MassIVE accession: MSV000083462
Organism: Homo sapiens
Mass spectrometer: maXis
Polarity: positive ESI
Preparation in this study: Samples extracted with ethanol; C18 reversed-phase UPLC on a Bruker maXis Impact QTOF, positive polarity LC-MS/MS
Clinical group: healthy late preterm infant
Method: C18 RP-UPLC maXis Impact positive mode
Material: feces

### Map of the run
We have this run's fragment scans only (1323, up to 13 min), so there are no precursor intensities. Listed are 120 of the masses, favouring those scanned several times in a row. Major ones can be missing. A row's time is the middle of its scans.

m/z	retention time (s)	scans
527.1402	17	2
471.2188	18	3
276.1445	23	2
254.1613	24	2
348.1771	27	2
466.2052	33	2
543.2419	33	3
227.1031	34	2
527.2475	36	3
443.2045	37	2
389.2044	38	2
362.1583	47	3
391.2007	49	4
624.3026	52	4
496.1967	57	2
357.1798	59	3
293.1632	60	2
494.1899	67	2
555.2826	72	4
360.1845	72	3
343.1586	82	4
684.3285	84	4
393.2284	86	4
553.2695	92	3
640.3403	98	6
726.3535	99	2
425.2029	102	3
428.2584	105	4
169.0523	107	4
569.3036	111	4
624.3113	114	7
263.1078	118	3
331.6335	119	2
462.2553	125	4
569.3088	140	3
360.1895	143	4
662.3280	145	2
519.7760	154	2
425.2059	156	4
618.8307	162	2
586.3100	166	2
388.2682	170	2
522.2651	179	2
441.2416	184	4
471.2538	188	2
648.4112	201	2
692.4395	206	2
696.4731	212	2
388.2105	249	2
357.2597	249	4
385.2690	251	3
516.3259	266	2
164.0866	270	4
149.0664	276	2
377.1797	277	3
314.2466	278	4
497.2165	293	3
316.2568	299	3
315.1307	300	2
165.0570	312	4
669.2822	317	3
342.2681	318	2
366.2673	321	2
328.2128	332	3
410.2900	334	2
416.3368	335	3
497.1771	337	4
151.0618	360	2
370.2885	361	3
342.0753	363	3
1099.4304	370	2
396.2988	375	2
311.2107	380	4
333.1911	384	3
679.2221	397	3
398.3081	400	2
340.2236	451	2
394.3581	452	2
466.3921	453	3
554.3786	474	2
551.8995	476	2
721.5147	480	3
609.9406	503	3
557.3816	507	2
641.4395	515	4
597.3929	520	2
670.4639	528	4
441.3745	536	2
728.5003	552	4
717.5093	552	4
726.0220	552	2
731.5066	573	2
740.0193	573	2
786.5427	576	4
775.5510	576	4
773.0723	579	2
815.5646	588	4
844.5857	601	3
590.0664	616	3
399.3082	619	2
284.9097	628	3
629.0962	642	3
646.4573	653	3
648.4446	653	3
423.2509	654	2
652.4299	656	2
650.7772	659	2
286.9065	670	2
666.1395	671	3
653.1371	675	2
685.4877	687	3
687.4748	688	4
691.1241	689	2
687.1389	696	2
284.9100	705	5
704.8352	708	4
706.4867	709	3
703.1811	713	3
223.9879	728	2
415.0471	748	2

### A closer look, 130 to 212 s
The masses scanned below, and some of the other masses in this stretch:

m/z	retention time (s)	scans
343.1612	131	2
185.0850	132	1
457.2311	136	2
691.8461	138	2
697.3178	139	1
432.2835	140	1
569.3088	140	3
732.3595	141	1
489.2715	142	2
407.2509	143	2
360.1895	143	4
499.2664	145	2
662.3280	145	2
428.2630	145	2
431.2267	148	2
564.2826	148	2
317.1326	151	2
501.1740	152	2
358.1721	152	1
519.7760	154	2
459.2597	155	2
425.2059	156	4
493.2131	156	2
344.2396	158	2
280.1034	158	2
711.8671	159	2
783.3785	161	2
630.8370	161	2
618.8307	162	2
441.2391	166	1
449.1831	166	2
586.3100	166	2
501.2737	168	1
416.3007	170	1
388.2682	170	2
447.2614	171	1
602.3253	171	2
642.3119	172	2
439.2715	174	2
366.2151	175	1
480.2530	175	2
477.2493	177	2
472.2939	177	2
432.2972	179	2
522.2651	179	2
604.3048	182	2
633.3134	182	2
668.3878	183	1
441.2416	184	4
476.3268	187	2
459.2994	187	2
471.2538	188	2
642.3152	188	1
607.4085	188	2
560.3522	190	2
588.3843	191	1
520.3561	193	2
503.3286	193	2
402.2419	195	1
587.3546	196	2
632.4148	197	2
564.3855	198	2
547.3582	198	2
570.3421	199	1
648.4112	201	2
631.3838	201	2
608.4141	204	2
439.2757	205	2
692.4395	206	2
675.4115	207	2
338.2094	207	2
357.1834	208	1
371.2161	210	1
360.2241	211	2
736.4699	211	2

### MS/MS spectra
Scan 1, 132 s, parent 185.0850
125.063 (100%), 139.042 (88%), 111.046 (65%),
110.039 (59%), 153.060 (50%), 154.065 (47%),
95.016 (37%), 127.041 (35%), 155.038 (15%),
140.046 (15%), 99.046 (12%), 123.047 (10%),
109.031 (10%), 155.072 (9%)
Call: Losses from the precursor: CH4O to 153.060, C2H6O to 139.042, C2H4O2 to 125.063. Fragments with one fitting formula: 111.046 C6H7O2+, 99.046 C5H7O2+.

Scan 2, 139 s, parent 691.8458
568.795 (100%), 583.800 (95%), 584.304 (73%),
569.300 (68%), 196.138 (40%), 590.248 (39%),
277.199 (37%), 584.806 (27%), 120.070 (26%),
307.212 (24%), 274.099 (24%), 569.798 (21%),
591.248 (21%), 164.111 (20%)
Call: Unassigned.

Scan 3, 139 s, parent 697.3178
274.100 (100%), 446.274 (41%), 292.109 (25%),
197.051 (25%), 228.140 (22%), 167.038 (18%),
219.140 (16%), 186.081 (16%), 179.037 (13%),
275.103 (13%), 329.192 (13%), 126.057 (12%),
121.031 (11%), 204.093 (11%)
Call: Unknown.

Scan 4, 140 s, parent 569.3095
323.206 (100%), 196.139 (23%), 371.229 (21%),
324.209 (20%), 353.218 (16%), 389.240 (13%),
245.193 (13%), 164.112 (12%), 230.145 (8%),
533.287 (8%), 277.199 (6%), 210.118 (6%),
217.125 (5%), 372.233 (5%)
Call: Ranked ion formulas (unconfirmed): C35H39F2N4O+, score 0.10.

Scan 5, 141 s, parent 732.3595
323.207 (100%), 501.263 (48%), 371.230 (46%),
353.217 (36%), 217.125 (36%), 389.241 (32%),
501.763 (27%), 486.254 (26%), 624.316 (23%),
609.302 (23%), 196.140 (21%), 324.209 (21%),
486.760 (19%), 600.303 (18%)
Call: Ranked ion formulas (unconfirmed): C31H59NO16P+, score 0.35.

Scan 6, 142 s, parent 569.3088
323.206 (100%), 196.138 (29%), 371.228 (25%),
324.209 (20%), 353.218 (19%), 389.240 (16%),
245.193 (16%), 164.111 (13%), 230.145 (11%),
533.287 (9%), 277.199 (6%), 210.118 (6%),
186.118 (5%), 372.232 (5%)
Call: Ranked ion formulas (unconfirmed): C35H39F2N4O+, score 0.10.

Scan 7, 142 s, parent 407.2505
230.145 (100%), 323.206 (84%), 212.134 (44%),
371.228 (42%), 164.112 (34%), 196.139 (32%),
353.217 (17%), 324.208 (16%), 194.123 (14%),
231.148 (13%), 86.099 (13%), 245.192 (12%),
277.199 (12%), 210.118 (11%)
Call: Losses from the precursor: 2 H2O to 371.228, 3 H2O to 353.217.

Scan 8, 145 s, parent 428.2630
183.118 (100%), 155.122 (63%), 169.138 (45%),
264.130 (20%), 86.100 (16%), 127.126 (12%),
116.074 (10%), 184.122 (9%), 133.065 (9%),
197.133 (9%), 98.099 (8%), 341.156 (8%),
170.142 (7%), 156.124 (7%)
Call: Ion formula probably C20H35N4O6+. What was isolated is the M+1 isotope of that ion.

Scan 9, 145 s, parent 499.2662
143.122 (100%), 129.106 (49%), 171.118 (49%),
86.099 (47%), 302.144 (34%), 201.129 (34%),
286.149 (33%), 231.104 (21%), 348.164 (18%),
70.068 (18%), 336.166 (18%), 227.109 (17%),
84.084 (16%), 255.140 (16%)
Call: Ion formula probably C20H35N8O7+. This spectrum alone may not be enough to confirm it. Estimated probability 0.54.
Peaks: 171.118 C13H15+; 201.129 C14H17O+

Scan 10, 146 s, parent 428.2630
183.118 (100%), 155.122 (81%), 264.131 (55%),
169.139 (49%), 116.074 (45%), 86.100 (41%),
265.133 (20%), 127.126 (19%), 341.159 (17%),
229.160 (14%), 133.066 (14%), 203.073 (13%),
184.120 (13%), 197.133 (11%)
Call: Ion formula probably C20H35N4O6+. What was isolated is the M+1 isotope of that ion.

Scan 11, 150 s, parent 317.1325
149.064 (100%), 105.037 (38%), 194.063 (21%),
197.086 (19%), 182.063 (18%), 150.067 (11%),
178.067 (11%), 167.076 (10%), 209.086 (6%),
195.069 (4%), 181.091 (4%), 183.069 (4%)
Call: Ranked ion formulas (unconfirmed): C17H18FN2O3+, score 0.63; C17H21N2O2S+, score 0.36. If right, neutral C17H17FN2O3, [M+H]+.

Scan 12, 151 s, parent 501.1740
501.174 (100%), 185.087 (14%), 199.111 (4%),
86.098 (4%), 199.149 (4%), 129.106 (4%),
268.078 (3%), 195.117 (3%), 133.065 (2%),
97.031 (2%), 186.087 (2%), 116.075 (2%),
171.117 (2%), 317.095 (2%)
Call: Fragments with one fitting formula: 86.098 C5H12N+. Commonly read as 86.098 (leucine or isoleucine immonium), though other structures fit.

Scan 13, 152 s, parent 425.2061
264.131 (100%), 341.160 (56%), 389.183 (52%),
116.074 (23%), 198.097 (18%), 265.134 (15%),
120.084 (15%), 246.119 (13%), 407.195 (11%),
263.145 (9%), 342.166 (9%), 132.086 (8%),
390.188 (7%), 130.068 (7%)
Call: Losses from the precursor: H2O to 407.195, 2 H2O to 389.183.

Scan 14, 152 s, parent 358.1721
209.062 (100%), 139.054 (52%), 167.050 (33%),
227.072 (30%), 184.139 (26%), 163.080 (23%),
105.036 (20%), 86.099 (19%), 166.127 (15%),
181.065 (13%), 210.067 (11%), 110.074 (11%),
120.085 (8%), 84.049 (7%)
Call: Ion formula probably C14H24N5O6+. This spectrum alone may not be enough to confirm it.

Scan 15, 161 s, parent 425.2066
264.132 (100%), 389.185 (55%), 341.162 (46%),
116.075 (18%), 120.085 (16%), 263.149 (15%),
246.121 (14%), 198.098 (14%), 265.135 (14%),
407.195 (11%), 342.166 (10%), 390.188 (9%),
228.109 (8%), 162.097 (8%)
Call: Losses from the precursor: H2O to 407.195, 2 H2O to 389.185.

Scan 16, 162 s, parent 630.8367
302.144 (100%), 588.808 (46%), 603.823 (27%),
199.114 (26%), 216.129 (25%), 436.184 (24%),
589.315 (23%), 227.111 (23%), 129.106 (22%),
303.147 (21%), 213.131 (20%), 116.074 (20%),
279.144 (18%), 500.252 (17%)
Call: Losses from the precursor: HCN to 603.823.

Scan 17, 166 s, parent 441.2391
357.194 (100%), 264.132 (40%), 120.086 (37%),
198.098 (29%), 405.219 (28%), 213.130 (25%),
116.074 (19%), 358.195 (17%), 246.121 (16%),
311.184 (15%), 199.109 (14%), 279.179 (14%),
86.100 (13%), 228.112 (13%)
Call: Losses from the precursor: 2 H2O to 405.219.

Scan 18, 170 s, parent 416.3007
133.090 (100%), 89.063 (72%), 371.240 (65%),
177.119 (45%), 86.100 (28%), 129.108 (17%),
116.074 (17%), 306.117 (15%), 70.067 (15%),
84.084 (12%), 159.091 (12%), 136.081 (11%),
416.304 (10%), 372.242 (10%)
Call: Fragments with one fitting formula: 70.067 C4H8N+.

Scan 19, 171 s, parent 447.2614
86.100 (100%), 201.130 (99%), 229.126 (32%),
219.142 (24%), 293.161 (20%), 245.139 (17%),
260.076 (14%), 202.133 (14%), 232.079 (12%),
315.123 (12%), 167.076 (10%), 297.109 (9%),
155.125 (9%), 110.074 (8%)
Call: Ion formula probably C21H36N4NaO5+. This ion alone may not settle the call. Estimated probability 0.51.
Peaks: 201.130 C14H17O+; 229.126 C7H18N4NaO3+; 315.123 C16H20NaO5+

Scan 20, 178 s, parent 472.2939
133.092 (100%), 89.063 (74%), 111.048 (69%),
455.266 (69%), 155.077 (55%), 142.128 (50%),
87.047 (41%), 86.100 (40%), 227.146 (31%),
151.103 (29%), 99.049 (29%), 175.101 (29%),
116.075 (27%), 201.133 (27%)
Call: Losses from the precursor: NH3 to 455.266.

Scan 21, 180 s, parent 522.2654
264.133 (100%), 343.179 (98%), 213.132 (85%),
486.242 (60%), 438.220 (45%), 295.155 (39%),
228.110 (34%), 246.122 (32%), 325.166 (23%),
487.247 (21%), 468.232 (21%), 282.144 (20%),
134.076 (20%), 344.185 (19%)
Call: Losses from the precursor: 2 H2O to 486.242, 3 H2O to 468.232.

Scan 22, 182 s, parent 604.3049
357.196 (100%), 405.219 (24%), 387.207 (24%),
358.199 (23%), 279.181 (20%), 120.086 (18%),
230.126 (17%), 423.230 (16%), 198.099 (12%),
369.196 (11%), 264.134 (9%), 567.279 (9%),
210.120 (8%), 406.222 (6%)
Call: Ranked ion formulas (unconfirmed): C27H46N3O12+, score 0.09; C31H46N3O7S+, score 0.09; C34H42N3O7+, score 0.08.

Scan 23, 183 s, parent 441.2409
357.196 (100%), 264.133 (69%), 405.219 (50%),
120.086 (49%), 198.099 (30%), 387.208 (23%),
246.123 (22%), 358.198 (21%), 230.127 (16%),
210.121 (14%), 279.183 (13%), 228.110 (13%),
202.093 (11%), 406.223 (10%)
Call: Losses from the precursor: 2 H2O to 405.219, 3 H2O to 387.208.

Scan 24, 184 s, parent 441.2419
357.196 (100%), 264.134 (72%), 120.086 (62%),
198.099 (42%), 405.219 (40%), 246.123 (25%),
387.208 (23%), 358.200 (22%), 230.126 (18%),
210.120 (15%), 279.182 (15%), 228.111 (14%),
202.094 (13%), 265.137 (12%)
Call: Ranked ion formulas (unconfirmed): C22H37N2O5S+, score 0.27. Losses from the precursor: 2 H2O to 405.219, 3 H2O to 387.208.

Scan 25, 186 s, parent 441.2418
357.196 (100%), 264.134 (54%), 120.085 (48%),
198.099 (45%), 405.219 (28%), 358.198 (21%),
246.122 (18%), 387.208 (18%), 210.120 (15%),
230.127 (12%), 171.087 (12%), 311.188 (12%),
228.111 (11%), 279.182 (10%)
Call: Ranked ion formulas (unconfirmed): C22H37N2O5S+, score 0.26. Losses from the precursor: 2 H2O to 405.219, 3 H2O to 387.208.

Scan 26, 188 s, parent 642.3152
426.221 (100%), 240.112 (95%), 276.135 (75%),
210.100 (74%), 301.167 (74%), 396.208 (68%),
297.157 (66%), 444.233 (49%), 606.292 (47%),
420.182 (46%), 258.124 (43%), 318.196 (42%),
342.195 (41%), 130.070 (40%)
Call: Losses from the precursor: 2 H2O to 606.292.

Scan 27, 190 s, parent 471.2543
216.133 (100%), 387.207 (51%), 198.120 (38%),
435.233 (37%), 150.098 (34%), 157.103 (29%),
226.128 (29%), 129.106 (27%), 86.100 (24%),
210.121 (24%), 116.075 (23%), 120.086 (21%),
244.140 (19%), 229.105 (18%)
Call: Losses from the precursor: 2 H2O to 435.233.

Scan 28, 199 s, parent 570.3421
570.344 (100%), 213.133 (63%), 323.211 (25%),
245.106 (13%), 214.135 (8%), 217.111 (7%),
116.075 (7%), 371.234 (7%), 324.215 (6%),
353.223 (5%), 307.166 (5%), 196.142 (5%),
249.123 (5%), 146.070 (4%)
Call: Ion formula probably C24H53NNaO12+. This ion alone may not settle the call. Estimated probability 0.59.
Peaks: 323.211 C15H31O7+; 570.344 C24H53NNaO12+ precursor

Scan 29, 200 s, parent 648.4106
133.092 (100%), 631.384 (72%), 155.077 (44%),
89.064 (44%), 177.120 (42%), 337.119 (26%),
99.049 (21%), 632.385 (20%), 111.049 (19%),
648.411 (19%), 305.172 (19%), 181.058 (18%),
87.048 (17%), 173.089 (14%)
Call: Ion formula probably C32H54N7O7+. This ion alone may not settle the call.

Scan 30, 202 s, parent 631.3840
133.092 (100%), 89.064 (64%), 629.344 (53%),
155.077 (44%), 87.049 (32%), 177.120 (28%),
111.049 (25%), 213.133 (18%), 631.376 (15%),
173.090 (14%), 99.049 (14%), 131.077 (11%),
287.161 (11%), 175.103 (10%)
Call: Ion formula probably C32H51N6O7+. This ion alone may not settle the call. Some main peaks are unassigned, so the spectrum may be mixed.

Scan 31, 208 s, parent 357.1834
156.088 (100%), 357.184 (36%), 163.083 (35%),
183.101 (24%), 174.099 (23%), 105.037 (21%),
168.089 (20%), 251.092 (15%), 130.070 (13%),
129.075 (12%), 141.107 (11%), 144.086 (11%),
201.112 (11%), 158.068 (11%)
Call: The ion is C20H25N2O4+. This scan alone may not settle the call.

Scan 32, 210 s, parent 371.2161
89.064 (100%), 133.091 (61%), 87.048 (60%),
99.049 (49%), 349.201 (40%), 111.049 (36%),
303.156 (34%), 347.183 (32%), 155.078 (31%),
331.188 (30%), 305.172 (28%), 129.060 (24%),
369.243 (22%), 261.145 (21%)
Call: Losses from the precursor: C5H8 to 303.156.

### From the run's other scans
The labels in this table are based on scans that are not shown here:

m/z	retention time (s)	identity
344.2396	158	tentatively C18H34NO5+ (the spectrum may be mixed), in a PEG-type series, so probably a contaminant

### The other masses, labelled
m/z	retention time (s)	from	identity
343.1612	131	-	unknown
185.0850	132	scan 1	unknown
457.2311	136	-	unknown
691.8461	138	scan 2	unknown
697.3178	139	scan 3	unknown
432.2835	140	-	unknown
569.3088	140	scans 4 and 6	unknown
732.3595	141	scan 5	unknown
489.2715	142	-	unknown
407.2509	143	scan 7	unknown
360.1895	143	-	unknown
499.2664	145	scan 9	tentatively C20H35N8O7+
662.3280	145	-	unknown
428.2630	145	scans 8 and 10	perhaps an isotope peak of C20H35N4O6+
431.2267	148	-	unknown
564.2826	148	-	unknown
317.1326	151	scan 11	unknown
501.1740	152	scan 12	unknown
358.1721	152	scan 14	tentatively C14H24N5O6+
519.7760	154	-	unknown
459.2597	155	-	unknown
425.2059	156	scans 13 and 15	unknown
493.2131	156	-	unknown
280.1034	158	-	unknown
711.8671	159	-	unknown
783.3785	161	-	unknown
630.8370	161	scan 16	unknown
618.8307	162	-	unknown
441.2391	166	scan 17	unknown
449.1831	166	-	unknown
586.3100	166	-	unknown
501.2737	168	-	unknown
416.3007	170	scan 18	unknown
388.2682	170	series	likely an ethoxylated polymer, one of a series with steps of C2H4O
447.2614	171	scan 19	tentatively C21H36N4NaO5+
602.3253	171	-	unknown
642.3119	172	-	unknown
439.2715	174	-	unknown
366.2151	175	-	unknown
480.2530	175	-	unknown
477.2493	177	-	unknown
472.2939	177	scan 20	unknown
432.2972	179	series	likely an ethoxylated polymer, one of a series with steps of C2H4O
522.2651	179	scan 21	unknown
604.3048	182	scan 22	unknown
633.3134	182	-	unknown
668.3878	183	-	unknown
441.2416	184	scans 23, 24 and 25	unknown
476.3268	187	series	likely an ethoxylated polymer, one of a series with steps of C2H4O
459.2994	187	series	likely an ethoxylated polymer, one of a series with steps of C2H4O
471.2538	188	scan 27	unknown
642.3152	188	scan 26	unknown
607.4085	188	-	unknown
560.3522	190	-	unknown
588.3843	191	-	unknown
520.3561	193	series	likely an ethoxylated polymer, one of a series with steps of C2H4O
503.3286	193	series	likely an ethoxylated polymer, one of a series with steps of C2H4O
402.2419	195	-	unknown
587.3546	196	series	likely an ethoxylated polymer, one of a series with steps of C2H4O
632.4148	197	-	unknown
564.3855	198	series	likely an ethoxylated polymer, one of a series with steps of C2H4O
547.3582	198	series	likely an ethoxylated polymer, one of a series with steps of C2H4O
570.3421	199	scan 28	tentatively C24H53NNaO12+
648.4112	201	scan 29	tentatively C32H54N7O7+
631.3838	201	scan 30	tentatively C32H51N6O7+ (the spectrum may be mixed)
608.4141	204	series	likely an ethoxylated polymer, one of a series with steps of C2H4O
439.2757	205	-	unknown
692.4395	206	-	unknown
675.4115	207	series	likely an ethoxylated polymer, one of a series with steps of C2H4O
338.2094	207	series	likely an ethoxylated polymer, one of a series with steps of C2H4O
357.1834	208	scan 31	probably C20H25N2O4+
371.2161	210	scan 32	unknown
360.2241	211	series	likely an ethoxylated polymer, one of a series with steps of C2H4O
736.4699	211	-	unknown